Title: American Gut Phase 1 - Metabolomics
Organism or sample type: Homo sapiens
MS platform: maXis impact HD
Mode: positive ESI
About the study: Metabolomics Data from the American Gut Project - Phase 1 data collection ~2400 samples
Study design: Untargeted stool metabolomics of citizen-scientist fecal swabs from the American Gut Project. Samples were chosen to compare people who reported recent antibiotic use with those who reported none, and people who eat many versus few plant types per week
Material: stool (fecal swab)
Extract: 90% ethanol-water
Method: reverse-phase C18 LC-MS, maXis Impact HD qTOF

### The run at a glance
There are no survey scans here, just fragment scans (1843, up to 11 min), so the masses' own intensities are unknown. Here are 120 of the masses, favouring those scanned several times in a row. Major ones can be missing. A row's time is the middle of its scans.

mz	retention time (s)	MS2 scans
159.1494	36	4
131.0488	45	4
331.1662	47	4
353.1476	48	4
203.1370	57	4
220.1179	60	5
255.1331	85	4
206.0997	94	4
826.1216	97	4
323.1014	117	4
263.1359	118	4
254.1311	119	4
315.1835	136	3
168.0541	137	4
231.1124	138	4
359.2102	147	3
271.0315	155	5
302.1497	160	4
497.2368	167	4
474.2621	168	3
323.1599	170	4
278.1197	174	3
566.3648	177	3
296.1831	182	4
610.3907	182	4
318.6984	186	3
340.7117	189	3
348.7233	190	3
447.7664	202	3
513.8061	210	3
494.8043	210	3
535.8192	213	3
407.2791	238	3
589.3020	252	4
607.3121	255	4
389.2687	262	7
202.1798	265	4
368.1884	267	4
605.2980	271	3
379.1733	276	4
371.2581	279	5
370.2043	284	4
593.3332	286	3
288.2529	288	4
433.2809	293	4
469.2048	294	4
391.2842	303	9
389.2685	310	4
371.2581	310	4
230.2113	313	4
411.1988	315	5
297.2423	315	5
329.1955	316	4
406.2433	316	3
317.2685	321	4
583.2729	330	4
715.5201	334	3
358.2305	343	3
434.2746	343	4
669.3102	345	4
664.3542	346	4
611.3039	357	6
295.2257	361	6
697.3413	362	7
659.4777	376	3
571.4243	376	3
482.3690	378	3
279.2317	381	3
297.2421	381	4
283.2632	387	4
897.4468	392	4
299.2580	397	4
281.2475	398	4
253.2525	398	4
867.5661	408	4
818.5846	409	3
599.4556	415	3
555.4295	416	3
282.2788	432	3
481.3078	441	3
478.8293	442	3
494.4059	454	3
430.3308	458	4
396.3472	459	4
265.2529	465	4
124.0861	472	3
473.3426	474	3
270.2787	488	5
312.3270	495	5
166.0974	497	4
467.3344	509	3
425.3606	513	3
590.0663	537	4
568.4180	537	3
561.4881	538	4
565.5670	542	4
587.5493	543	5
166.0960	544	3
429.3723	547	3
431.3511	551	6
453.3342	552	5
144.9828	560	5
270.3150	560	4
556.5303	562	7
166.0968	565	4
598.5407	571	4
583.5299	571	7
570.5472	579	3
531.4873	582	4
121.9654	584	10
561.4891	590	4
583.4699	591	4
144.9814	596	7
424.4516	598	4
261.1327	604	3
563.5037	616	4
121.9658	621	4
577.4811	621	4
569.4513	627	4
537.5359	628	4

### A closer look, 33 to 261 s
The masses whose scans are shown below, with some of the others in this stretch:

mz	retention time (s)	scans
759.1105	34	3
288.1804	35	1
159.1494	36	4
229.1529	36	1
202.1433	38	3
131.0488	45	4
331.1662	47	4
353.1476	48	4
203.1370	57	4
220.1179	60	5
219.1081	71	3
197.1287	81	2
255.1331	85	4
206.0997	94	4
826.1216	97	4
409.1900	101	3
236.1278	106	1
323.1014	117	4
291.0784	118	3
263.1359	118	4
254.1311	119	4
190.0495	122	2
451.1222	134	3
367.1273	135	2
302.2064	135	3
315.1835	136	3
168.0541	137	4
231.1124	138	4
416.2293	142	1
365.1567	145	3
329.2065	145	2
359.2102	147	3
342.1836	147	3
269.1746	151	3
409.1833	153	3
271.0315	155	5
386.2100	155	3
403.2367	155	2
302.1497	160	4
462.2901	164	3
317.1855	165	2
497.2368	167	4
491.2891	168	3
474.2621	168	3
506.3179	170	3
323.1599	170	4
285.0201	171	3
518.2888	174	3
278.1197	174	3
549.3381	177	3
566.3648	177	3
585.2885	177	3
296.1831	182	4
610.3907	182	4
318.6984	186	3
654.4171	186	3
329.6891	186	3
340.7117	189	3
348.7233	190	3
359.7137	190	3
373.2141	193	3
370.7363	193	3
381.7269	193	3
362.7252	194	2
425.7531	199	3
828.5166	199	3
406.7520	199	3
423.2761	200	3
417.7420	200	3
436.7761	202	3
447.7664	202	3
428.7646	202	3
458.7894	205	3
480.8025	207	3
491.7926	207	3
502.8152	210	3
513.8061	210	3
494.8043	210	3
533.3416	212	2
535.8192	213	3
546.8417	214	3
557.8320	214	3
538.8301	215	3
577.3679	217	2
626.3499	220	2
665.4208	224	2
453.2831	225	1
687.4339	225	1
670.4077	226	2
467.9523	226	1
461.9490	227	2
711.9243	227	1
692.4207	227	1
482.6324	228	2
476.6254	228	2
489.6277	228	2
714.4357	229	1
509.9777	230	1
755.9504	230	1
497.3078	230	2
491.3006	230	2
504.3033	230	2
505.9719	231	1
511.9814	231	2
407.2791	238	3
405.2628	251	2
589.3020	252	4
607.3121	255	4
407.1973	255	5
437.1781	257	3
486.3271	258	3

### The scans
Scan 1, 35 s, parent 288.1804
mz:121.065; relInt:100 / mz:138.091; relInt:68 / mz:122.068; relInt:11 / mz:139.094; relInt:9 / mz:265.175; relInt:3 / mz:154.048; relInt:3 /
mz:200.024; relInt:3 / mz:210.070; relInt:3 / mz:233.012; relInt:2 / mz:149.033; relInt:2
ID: By mass alone: 138.091 C8H12NO+. Ranked ion formulas (unconfirmed): C14H26NO5+, score 0.27.

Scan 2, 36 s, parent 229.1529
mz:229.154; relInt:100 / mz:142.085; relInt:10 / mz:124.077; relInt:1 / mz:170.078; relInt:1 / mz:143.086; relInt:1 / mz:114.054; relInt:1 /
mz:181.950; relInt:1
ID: Neutral losses: C3H9N to 170.078. By mass alone: 114.054 C5H8NO2+.

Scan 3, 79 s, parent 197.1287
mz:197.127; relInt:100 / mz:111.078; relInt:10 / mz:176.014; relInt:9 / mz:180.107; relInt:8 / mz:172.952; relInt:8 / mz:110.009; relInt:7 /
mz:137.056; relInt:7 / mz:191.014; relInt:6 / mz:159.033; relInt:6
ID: Tentative composition C10H17N2O2+. This scan alone may not settle the call.

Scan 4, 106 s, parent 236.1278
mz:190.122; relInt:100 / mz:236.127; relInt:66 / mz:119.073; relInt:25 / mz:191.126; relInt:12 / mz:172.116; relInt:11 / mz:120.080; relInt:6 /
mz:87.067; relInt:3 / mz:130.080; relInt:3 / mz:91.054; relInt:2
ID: C13H18NO3+; most likely C13H17NO3 as [M+H]+. No structure assigned. Confidence 0.97.
Peak formulas, by exact mass: 236.127 C13H18NO3+ precursor; 190.122 C12H16NO+ (CH2O2 lost); 120.080 C8H10N+; 119.073 C8H9N+•
Chance of each structure for C13H17NO3 [M+H]+: 19% CC(=O)C(C)NC(Cc1ccccc1)C(=O)O (in silico); 81% something else

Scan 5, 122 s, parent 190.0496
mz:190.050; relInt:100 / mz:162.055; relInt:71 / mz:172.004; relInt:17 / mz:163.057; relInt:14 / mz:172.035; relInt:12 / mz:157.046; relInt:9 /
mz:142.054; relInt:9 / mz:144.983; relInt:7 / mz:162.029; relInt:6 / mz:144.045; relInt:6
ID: C10H8NO3+; most likely C10H7NO3 as [M+H]+. No structure assigned. Confidence 0.95.
Peak formulas, by exact mass: 190.050 C10H8NO3+ precursor; 162.055 C9H8NO2+ (CO lost)
Chance of each structure for C10H7NO3 [M+H]+: 10% 8-hydroxy-2-quinolinecarboxylic acid, O=C(O)c1ccc2cccc(O)c2n1; 3% 1,3-dihydro-1-benzazepine-2,6,7-trione, O=C1CC=CC2=C(C=CC(=O)C2=O)N1; 87% something else

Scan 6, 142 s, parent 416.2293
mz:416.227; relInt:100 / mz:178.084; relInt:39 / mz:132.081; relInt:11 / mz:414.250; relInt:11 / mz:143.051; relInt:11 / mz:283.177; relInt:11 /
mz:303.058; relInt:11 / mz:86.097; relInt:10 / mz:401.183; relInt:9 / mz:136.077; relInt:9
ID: By mass alone: 132.081 C9H10N+.

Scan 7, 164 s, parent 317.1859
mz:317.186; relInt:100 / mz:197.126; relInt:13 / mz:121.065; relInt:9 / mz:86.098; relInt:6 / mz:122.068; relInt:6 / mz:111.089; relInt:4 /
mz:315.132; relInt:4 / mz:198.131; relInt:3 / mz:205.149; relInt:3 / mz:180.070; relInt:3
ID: Tentative composition C18H25N2O3+.

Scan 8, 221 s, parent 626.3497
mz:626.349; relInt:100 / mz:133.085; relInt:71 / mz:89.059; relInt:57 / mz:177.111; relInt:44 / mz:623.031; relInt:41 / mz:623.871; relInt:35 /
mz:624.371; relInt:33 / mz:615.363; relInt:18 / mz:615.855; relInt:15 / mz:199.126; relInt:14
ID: Composition C30H53NNaO11+; not identified further. Another ion of the same compound would help confirm this. Confidence 0.94.
Peak formulas, by exact mass: 626.349 C30H53NNaO11+ precursor; 177.111 C8H17O4+; 133.085 C6H13O3+; 89.059 C4H9O2+

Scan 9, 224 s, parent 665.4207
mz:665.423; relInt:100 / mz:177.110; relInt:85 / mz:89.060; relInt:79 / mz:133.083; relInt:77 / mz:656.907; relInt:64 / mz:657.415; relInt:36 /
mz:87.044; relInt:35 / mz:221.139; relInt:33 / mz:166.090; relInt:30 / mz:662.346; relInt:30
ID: Tentative composition C32H66KO11+. This scan alone may not settle the call. Some main peaks are unassigned, so the spectrum may be mixed.

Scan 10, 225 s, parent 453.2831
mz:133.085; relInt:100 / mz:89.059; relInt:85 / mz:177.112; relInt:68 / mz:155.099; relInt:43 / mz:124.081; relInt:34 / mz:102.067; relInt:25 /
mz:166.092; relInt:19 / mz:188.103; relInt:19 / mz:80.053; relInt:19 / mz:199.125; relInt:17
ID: By mass alone: 133.085 C6H13O3+, 89.059 C4H9O2+. Commonly read as 133.085 (polyethylene glycol unit), 89.059 (polyethylene glycol unit), though other structures fit.

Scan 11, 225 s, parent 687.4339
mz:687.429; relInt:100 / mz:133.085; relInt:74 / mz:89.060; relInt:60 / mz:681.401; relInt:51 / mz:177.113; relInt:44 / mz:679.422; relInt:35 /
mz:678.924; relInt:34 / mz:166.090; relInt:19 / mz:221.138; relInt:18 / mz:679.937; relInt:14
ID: By mass alone: 133.085 C6H13O3+, 89.060 C4H9O2+. Commonly read as 133.085 (polyethylene glycol unit), 89.060 (polyethylene glycol unit), though other structures fit.

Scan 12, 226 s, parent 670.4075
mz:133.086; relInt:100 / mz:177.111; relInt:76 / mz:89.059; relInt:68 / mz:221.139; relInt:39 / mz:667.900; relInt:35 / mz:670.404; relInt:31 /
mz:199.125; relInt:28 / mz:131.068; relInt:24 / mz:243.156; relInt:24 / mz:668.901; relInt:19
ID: By mass alone: 133.086 C6H13O3+, 89.059 C4H9O2+. Commonly read as 133.086 (polyethylene glycol unit), 89.059 (polyethylene glycol unit), though other structures fit.

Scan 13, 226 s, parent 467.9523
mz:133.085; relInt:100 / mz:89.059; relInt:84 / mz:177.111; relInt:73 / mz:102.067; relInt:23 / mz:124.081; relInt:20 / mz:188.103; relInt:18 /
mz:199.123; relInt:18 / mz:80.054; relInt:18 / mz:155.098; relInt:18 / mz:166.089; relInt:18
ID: By mass alone: 89.059 C4H9O2+. Commonly read as 89.059 (polyethylene glycol unit), though other structures fit.

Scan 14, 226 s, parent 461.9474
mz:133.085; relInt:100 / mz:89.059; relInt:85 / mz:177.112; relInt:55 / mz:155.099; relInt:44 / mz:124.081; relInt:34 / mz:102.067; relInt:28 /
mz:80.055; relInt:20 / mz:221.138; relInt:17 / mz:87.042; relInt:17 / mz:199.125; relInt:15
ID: By mass alone: 133.085 C6H13O3+, 89.059 C4H9O2+. Commonly read as 133.085 (polyethylene glycol unit), 89.059 (polyethylene glycol unit), though other structures fit.

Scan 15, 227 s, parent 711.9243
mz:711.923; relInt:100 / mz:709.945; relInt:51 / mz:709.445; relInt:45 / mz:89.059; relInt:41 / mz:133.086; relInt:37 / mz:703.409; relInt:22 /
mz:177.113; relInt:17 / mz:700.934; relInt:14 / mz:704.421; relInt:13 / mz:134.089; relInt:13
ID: By mass alone: 133.086 C6H13O3+, 89.059 C4H9O2+. Commonly read as 133.086 (polyethylene glycol unit), 89.059 (polyethylene glycol unit), though other structures fit.

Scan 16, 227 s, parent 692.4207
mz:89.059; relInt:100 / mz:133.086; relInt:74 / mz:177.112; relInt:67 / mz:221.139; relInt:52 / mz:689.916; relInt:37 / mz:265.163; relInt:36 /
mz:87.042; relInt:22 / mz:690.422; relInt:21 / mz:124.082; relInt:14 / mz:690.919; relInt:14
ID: Tentative composition C34H62NO13+. This scan alone may not settle the call. Confidence 0.86.
Peak formulas, by exact mass: 265.163 C12H25O6+; 177.112 C8H17O4+; 133.086 C6H13O3+; 89.059 C4H9O2+

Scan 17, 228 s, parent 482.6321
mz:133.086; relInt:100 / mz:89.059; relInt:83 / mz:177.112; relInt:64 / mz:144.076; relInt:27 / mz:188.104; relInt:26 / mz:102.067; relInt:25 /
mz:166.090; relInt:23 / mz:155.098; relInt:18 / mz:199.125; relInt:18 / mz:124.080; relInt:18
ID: By mass alone: 133.086 C6H13O3+, 89.059 C4H9O2+. Commonly read as 133.086 (polyethylene glycol unit), 89.059 (polyethylene glycol unit), though other structures fit.

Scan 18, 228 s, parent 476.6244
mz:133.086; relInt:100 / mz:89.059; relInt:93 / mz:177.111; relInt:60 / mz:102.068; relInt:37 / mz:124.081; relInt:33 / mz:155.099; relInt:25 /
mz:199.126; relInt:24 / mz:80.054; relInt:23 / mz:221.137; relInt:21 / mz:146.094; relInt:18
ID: By mass alone: 133.086 C6H13O3+, 89.059 C4H9O2+. Commonly read as 133.086 (polyethylene glycol unit), 89.059 (polyethylene glycol unit), though other structures fit.

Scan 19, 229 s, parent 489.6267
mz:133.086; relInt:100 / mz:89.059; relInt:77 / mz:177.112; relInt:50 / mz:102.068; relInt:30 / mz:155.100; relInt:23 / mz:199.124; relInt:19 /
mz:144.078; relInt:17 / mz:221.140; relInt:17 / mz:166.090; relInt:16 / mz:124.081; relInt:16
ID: By mass alone: 133.086 C6H13O3+, 89.059 C4H9O2+. Commonly read as 133.086 (polyethylene glycol unit), 89.059 (polyethylene glycol unit), though other structures fit.

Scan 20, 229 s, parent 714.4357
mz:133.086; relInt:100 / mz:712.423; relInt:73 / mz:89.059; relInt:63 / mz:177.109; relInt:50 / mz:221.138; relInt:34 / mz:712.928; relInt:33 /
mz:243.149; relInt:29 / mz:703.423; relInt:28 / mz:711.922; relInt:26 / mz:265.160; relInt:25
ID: By mass alone: 133.086 C6H13O3+, 89.059 C4H9O2+. Commonly read as 133.086 (polyethylene glycol unit), 89.059 (polyethylene glycol unit), though other structures fit.

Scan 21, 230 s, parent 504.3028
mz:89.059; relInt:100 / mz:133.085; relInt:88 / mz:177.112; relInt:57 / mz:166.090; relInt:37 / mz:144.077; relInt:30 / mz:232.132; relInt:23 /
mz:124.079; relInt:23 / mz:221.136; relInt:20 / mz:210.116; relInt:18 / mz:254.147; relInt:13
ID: Tentative composition C21H46NO12+. This scan alone may not settle the call. Confidence 0.80.
Peak formulas, by exact mass: 232.132 C14H18NO2+; 177.112 C8H17O4+; 133.085 C6H13O3+; 89.059 C4H9O2+

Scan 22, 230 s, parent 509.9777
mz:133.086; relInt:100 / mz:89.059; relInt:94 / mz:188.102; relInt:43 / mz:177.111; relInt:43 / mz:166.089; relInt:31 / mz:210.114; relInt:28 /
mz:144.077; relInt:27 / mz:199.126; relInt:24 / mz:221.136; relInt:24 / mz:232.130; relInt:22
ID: By mass alone: 133.086 C6H13O3+, 89.059 C4H9O2+. Commonly read as 133.086 (polyethylene glycol unit), 89.059 (polyethylene glycol unit), though other structures fit.

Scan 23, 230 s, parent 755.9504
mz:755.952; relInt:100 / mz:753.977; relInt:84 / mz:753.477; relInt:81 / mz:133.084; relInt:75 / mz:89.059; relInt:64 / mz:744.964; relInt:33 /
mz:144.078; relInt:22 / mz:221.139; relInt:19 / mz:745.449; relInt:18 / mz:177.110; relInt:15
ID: By mass alone: 89.059 C4H9O2+. Commonly read as 89.059 (polyethylene glycol unit), though other structures fit.

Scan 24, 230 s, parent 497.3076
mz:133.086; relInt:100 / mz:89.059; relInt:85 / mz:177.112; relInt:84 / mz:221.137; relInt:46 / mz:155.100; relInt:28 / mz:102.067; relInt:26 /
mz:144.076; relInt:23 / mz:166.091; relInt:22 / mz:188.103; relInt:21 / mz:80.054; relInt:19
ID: By mass alone: 144.076 C5H10N3O2+, 133.086 C6H13O3+, 89.059 C4H9O2+. Commonly read as 133.086 (polyethylene glycol unit), 89.059 (polyethylene glycol unit), though other structures fit.

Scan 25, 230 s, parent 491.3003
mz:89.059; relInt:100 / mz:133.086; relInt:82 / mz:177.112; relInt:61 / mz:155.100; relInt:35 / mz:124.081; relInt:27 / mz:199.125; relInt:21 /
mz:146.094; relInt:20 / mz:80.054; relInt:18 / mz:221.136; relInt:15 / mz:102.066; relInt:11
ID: Tentative composition C28H43O7+. Another ion of the same compound would help confirm this. Confidence 0.59.

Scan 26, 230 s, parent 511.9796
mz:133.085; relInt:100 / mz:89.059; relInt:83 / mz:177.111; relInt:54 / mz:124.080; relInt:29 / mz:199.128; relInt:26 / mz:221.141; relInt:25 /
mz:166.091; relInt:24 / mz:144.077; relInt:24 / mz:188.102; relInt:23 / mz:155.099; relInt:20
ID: By mass alone: 133.085 C6H13O3+, 89.059 C4H9O2+. Commonly read as 133.085 (polyethylene glycol unit), 89.059 (polyethylene glycol unit), though other structures fit.

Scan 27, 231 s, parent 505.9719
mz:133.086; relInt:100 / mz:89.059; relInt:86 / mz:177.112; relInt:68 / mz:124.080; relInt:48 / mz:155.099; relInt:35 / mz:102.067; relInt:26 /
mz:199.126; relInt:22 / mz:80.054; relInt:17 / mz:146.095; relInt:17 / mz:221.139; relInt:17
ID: By mass alone: 133.086 C6H13O3+, 89.059 C4H9O2+. Commonly read as 133.086 (polyethylene glycol unit), 89.059 (polyethylene glycol unit), though other structures fit.

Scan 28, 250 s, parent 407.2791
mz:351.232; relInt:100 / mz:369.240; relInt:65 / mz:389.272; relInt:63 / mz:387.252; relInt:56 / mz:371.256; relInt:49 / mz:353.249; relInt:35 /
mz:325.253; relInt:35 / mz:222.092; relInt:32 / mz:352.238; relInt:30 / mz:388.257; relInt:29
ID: Composition C24H39O5+; not identified further. This scan alone may not settle the call.

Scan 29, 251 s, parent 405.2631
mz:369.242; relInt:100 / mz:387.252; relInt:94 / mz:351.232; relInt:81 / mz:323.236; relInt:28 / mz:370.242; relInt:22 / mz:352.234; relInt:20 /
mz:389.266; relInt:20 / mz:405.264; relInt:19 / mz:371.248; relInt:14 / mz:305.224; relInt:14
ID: C24H37O5+; most likely C24H36O5 as [M+H]+. No structure assigned. Confidence 0.94.
Peak formulas, by exact mass: 405.264 C24H37O5+ precursor; 387.252 C24H35O4+ (H2O lost); 369.242 C24H33O3+ (2 H2O lost); 351.232 C24H31O2+ (3 H2O lost); 323.236 C23H31O+; 305.224 C23H29+
Chance of each structure for C24H36O5 [M+H]+: 19% 7beta-hydroxy-3,12-dioxo-5beta-cholan-24-oate, CC(CCC(=O)O)C1CCC2C3C(O)CC4CC(=O)CCC4(C)C3CC(=O)C12C; 5% 3alpha-Hydroxy-1,7-dioxo-5beta-cholan-24-oic Acid, CC(CCC(=O)O)C1CCC2C3C(=O)CC4CC(O)CC(=O)C4(C)C3CCC12C; 5% 6,7-diketolithocholic acid, CC(CCC(=O)O)C1CCC2C3C(=O)C(=O)C4CC(O)CCC4(C)C3CCC12C; 3% 2beta,3beta-Dihydroxy-6-oxo-5alpha-chol-7-en-24-oic acid, CC(CCC(=O)O)C1CCC2C3=CC(=O)C4CC(O)C(O)CC4(C)C3CCC21C; 68% something else

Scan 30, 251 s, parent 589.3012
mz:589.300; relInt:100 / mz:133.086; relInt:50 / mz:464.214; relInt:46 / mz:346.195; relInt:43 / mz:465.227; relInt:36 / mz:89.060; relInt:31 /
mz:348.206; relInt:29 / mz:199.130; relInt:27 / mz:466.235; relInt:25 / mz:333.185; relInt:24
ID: C33H41N4O6+; most likely C33H40N4O6 as [M+H]+. No structure assigned. Confidence 0.94.
Peak formulas, by exact mass: 589.300 C33H41N4O6+ precursor; 466.235 C31H32NO3+; 464.214 C26H30N3O5+; 348.206 C22H26N3O+; 346.195 C15H28N3O6+; 333.185 C23H25O2+

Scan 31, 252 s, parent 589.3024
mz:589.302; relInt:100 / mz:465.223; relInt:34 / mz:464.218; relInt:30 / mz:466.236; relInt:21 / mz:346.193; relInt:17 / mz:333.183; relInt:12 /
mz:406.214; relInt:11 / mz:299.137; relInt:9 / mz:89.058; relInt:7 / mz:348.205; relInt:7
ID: C33H41N4O6+; most likely C33H40N4O6 as [M+H]+. No structure assigned. Confidence 0.83.
Peak formulas, by exact mass: 589.302 C33H41N4O6+ precursor; 466.236 C31H32NO3+; 465.223 C26H31N3O5+•; 348.205 C22H26N3O+; 333.183 C23H25O2+; 299.137 C17H19N2O3+
Chance of each structure for C33H40N4O6 [M+H]+: 13% CC=C1C(=CC2=NC(=Cc3[nH]c(CC4NC(=O)C(CC)=C4C)c(C)c3CCC(=O)O)C(CCC(=O)O)=C2C)NC(=O)C1C (in silico); 87% something else

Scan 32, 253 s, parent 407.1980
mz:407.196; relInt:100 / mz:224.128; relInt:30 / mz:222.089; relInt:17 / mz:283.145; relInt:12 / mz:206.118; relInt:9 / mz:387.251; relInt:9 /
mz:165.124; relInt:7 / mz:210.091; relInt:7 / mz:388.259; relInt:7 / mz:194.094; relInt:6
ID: Tentatively Carvedilol, COc1ccccc1OCCNCC(O)COc1cccc2[nH]c3ccccc3c12 (C24H26N2O4, [M+H]+).

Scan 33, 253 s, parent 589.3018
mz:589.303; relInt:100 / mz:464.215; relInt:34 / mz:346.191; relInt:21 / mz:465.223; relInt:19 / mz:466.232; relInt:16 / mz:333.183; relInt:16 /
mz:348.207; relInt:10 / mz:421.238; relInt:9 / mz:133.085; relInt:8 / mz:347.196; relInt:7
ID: C33H41N4O6+; most likely C33H40N4O6 as [M+H]+. No structure assigned. Confidence 0.83.
Peak formulas, by exact mass: 589.303 C33H41N4O6+ precursor; 466.232 C26H32N3O5+; 465.223 C26H31N3O5+•; 464.215 C26H30N3O5+; 348.207 C22H26N3O+; 333.183 C23H25O2+
Chance of each structure for C33H40N4O6 [M+H]+: 13% CC=C1C(=CC2=NC(=Cc3[nH]c(CC4NC(=O)C(CC)=C4C)c(C)c3CCC(=O)O)C(CCC(=O)O)=C2C)NC(=O)C1C (in silico); 87% something else

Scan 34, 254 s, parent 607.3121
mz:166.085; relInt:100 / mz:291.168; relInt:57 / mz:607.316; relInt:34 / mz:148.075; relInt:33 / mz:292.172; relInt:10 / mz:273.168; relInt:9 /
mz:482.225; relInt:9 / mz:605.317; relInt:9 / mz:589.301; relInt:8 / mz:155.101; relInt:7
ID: Tentative composition C33H43N4O7+. Confidence 0.51.
Peak formulas, by exact mass: 607.316 C33H43N4O7+ precursor; 589.301 C33H41N4O6+ (H2O lost); 482.225 C26H32N3O6+; 291.168 C16H23N2O3+; 273.168 C14H25O5+; 166.085 C9H12NO2+; 148.075 C9H10NO+

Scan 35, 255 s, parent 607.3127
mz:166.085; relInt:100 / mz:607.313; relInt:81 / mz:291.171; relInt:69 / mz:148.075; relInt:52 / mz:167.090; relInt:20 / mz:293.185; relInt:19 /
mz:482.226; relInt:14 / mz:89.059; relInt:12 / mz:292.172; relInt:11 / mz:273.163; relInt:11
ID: Tentative composition C33H43N4O7+. Confidence 0.88. Class: Tetrapyrroles and derivatives.
Peak formulas, by exact mass: 607.313 C33H43N4O7+ precursor; 482.226 C26H32N3O6+; 293.185 C16H25N2O3+; 291.171 C19H21N3+•; 273.163 C21H21+; 166.085 C9H12NO2+; 148.075 C9H10NO+

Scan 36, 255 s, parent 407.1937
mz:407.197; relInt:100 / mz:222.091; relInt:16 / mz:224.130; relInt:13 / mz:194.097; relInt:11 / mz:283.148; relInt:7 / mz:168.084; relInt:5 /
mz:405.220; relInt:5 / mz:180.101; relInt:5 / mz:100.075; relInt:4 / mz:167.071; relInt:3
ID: Not annotated.

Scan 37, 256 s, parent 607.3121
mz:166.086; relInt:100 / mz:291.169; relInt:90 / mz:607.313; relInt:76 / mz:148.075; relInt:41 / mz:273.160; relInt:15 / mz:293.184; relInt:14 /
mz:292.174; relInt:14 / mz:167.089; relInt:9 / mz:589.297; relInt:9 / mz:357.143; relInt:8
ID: C33H43N4O7+; most likely C33H42N4O7 as [M+H]+. No structure assigned. Confidence 0.74.
Peak formulas, by exact mass: 607.313 C33H43N4O7+ precursor; 357.143 C19H21N2O5+; 293.184 C16H25N2O3+; 291.169 C16H23N2O3+; 273.160 C16H21N2O2+; 166.086 C9H12NO2+; 148.075 C9H10NO+

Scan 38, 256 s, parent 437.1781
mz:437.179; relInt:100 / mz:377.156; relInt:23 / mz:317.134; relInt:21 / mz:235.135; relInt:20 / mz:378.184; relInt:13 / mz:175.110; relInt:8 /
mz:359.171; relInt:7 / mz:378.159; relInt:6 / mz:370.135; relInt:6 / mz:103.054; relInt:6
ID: Composition C20H30NaO9+; not identified further. This scan alone may not settle the call.

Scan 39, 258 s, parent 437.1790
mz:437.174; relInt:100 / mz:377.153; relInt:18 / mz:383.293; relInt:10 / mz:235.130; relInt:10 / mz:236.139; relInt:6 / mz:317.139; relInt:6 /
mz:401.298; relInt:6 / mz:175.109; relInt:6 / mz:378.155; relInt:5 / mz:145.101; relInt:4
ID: Tentative composition C20H30NaO9+. This scan alone may not settle the call.

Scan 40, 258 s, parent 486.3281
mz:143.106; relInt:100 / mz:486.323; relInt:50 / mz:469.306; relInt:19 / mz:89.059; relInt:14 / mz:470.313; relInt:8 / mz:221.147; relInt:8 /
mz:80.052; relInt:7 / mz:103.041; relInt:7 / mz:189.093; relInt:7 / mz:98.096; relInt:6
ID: Tentatively CCCCCC(=O)OCCOCCOCCOCCOCCOCCOCCOCCO (C22H44O10, [M+NH4]+). This scan alone may not settle the call. Confidence 0.51.
Peak formulas, by exact mass: 486.323 C22H48NO10+ precursor; 143.106 C8H15O2+; 89.059 C4H9O2+
Chance of each structure for C22H44O10 [M+NH4]+: 51% CCCCCC(=O)OCCOCCOCCOCCOCCOCCOCCOCCO; 49% something else

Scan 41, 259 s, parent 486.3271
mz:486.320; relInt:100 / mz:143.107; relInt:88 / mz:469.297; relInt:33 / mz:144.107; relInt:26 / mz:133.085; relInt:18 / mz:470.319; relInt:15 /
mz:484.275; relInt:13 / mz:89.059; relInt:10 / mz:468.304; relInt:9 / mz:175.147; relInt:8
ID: By mass alone: 143.107 C8H15O2+, 89.059 C4H9O2+. Ranked ion formulas (unconfirmed): C22H48NO10+, score 0.41.

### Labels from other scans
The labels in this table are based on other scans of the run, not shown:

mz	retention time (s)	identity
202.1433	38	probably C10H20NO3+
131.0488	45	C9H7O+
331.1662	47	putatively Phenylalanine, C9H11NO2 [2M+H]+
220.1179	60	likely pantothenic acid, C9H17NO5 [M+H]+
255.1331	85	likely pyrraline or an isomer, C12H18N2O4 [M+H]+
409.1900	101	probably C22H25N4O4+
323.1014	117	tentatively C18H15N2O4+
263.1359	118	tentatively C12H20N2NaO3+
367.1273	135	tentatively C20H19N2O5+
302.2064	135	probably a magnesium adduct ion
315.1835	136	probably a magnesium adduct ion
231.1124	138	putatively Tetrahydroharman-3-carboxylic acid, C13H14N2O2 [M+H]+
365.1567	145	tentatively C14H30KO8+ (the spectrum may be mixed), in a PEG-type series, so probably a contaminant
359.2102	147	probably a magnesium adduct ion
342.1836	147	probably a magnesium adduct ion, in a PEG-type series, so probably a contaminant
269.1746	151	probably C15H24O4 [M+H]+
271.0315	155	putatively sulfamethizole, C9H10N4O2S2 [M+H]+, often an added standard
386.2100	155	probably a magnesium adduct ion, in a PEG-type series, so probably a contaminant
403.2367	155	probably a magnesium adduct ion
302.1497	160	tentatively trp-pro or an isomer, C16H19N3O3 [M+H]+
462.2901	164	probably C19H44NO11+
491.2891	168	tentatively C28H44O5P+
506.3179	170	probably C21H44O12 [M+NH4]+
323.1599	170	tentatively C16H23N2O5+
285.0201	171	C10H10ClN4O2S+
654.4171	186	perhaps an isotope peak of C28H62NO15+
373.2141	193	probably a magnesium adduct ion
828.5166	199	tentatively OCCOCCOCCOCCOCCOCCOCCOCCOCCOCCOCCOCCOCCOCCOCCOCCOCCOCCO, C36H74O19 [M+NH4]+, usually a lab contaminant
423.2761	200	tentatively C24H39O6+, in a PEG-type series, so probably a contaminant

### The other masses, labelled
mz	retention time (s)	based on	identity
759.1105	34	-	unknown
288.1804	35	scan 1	unknown
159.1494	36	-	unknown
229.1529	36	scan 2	unknown
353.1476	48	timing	probably [2M+Na]+ of the molecule that gives 331.1662 (putatively Phenylalanine)
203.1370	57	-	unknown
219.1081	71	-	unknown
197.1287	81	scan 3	tentatively C10H17N2O2+
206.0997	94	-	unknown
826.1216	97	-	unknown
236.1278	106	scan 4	probably C13H17NO3 [M+H]+
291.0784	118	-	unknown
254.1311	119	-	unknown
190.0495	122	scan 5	probably C10H7NO3 [M+H]+
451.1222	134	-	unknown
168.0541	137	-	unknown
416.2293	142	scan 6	unknown
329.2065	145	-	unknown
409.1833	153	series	likely a PEG-type polymer or detergent, one of a series with steps of C2H4O
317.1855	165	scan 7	tentatively C18H25N2O3+
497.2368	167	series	likely a PEG-type polymer or detergent, one of a series with steps of C2H4O
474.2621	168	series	likely a PEG-type polymer or detergent, one of a series with steps of C2H4O
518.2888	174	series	likely a PEG-type polymer or detergent, one of a series with steps of C2H4O
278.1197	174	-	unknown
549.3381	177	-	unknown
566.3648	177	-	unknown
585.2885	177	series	likely a PEG-type polymer or detergent, one of a series with steps of C2H4O
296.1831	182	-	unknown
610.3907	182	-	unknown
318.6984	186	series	likely a PEG-type polymer or detergent, one of a series with steps of C2H4O
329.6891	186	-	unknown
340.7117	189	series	likely a PEG-type polymer or detergent, one of a series with steps of C2H4O
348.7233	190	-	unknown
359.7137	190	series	likely a PEG-type polymer or detergent, one of a series with steps of C2H4O
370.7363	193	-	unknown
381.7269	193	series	likely a PEG-type polymer or detergent, one of a series with steps of C2H4O
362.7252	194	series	likely a PEG-type polymer or detergent, one of a series with steps of C2H4O
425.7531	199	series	likely a PEG-type polymer or detergent, one of a series with steps of C2H4O
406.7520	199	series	likely a PEG-type polymer or detergent, one of a series with steps of C2H4O
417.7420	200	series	likely a PEG-type polymer or detergent, one of a series with steps of C2H4O
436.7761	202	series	likely a PEG-type polymer or detergent, one of a series with steps of C2H4O
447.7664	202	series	likely a PEG-type polymer or detergent, one of a series with steps of C2H4O
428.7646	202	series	likely a PEG-type polymer or detergent, one of a series with steps of C2H4O
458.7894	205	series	likely a PEG-type polymer or detergent, one of a series with steps of C2H4O
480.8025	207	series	likely a PEG-type polymer or detergent, one of a series with steps of C2H4O
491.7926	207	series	likely a PEG-type polymer or detergent, one of a series with steps of C2H4O
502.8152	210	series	likely a PEG-type polymer or detergent, one of a series with steps of C2H4O
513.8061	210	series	likely a PEG-type polymer or detergent, one of a series with steps of C2H4O
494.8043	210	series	likely a PEG-type polymer or detergent, one of a series with steps of C2H4O
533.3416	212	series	likely a PEG-type polymer or detergent, one of a series with steps of C2H4O
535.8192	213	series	likely a PEG-type polymer or detergent, one of a series with steps of C2H4O
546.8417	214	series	likely a PEG-type polymer or detergent, one of a series with steps of C2H4O
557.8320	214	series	likely a PEG-type polymer or detergent, one of a series with steps of C2H4O
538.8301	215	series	likely a PEG-type polymer or detergent, one of a series with steps of C2H4O
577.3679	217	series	likely a PEG-type polymer or detergent, one of a series with steps of C2H4O
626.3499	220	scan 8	probably C30H53NNaO11+
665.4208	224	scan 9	tentatively C32H66KO11+ (the spectrum may be mixed), in a PEG-type series, so probably a contaminant
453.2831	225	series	likely a PEG-type polymer or detergent, one of a series with steps of C2H4O
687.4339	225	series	likely a PEG-type polymer or detergent, one of a series with steps of C2H4O
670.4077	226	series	likely a PEG-type polymer or detergent, one of a series with steps of C2H4O
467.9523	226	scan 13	unknown
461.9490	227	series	likely a PEG-type polymer or detergent, one of a series with steps of C2H4O
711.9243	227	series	likely a PEG-type polymer or detergent, one of a series with steps of C2H4O
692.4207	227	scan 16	tentatively C34H62NO13+, in a PEG-type series, so probably a contaminant
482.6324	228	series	likely a PEG-type polymer or detergent, one of a series with steps of C2H4O
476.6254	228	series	likely a PEG-type polymer or detergent, one of a series with steps of C2H4O
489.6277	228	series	likely a PEG-type polymer or detergent, one of a series with steps of C2H4O
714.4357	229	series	likely a PEG-type polymer or detergent, one of a series with steps of C2H4O
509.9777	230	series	likely a PEG-type polymer or detergent, one of a series with steps of C2H4O
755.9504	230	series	likely a PEG-type polymer or detergent, one of a series with steps of C2H4O
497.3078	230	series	likely a PEG-type polymer or detergent, one of a series with steps of C2H4O
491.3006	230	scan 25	tentatively C28H43O7+, in a PEG-type series, so probably a contaminant
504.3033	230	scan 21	tentatively C21H46NO12+, in a PEG-type series, so probably a contaminant
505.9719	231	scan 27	unknown
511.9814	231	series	likely a PEG-type polymer or detergent, one of a series with steps of C2H4O
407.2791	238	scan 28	probably C24H39O5+
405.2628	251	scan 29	probably C24H36O5 [M+H]+
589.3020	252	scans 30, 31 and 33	probably C33H40N4O6 [M+H]+
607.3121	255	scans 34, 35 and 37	probably C33H42N4O7 [M+H]+
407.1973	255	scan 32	tentatively Carvedilol, C24H26N2O4 [M+H]+
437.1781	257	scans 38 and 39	probably C20H30NaO9+
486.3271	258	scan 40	tentatively CCCCCC(=O)OCCOCCOCCOCCOCCOCCOCCOCCO, C22H44O10 [M+NH4]+, usually a lab contaminant

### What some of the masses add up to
- At 47 s, 2 masses probably come from one molecule, putatively Phenylalanine (C9H11NO2): 331.1662 [2M+H]+ and 353.1476 [2M+Na]+.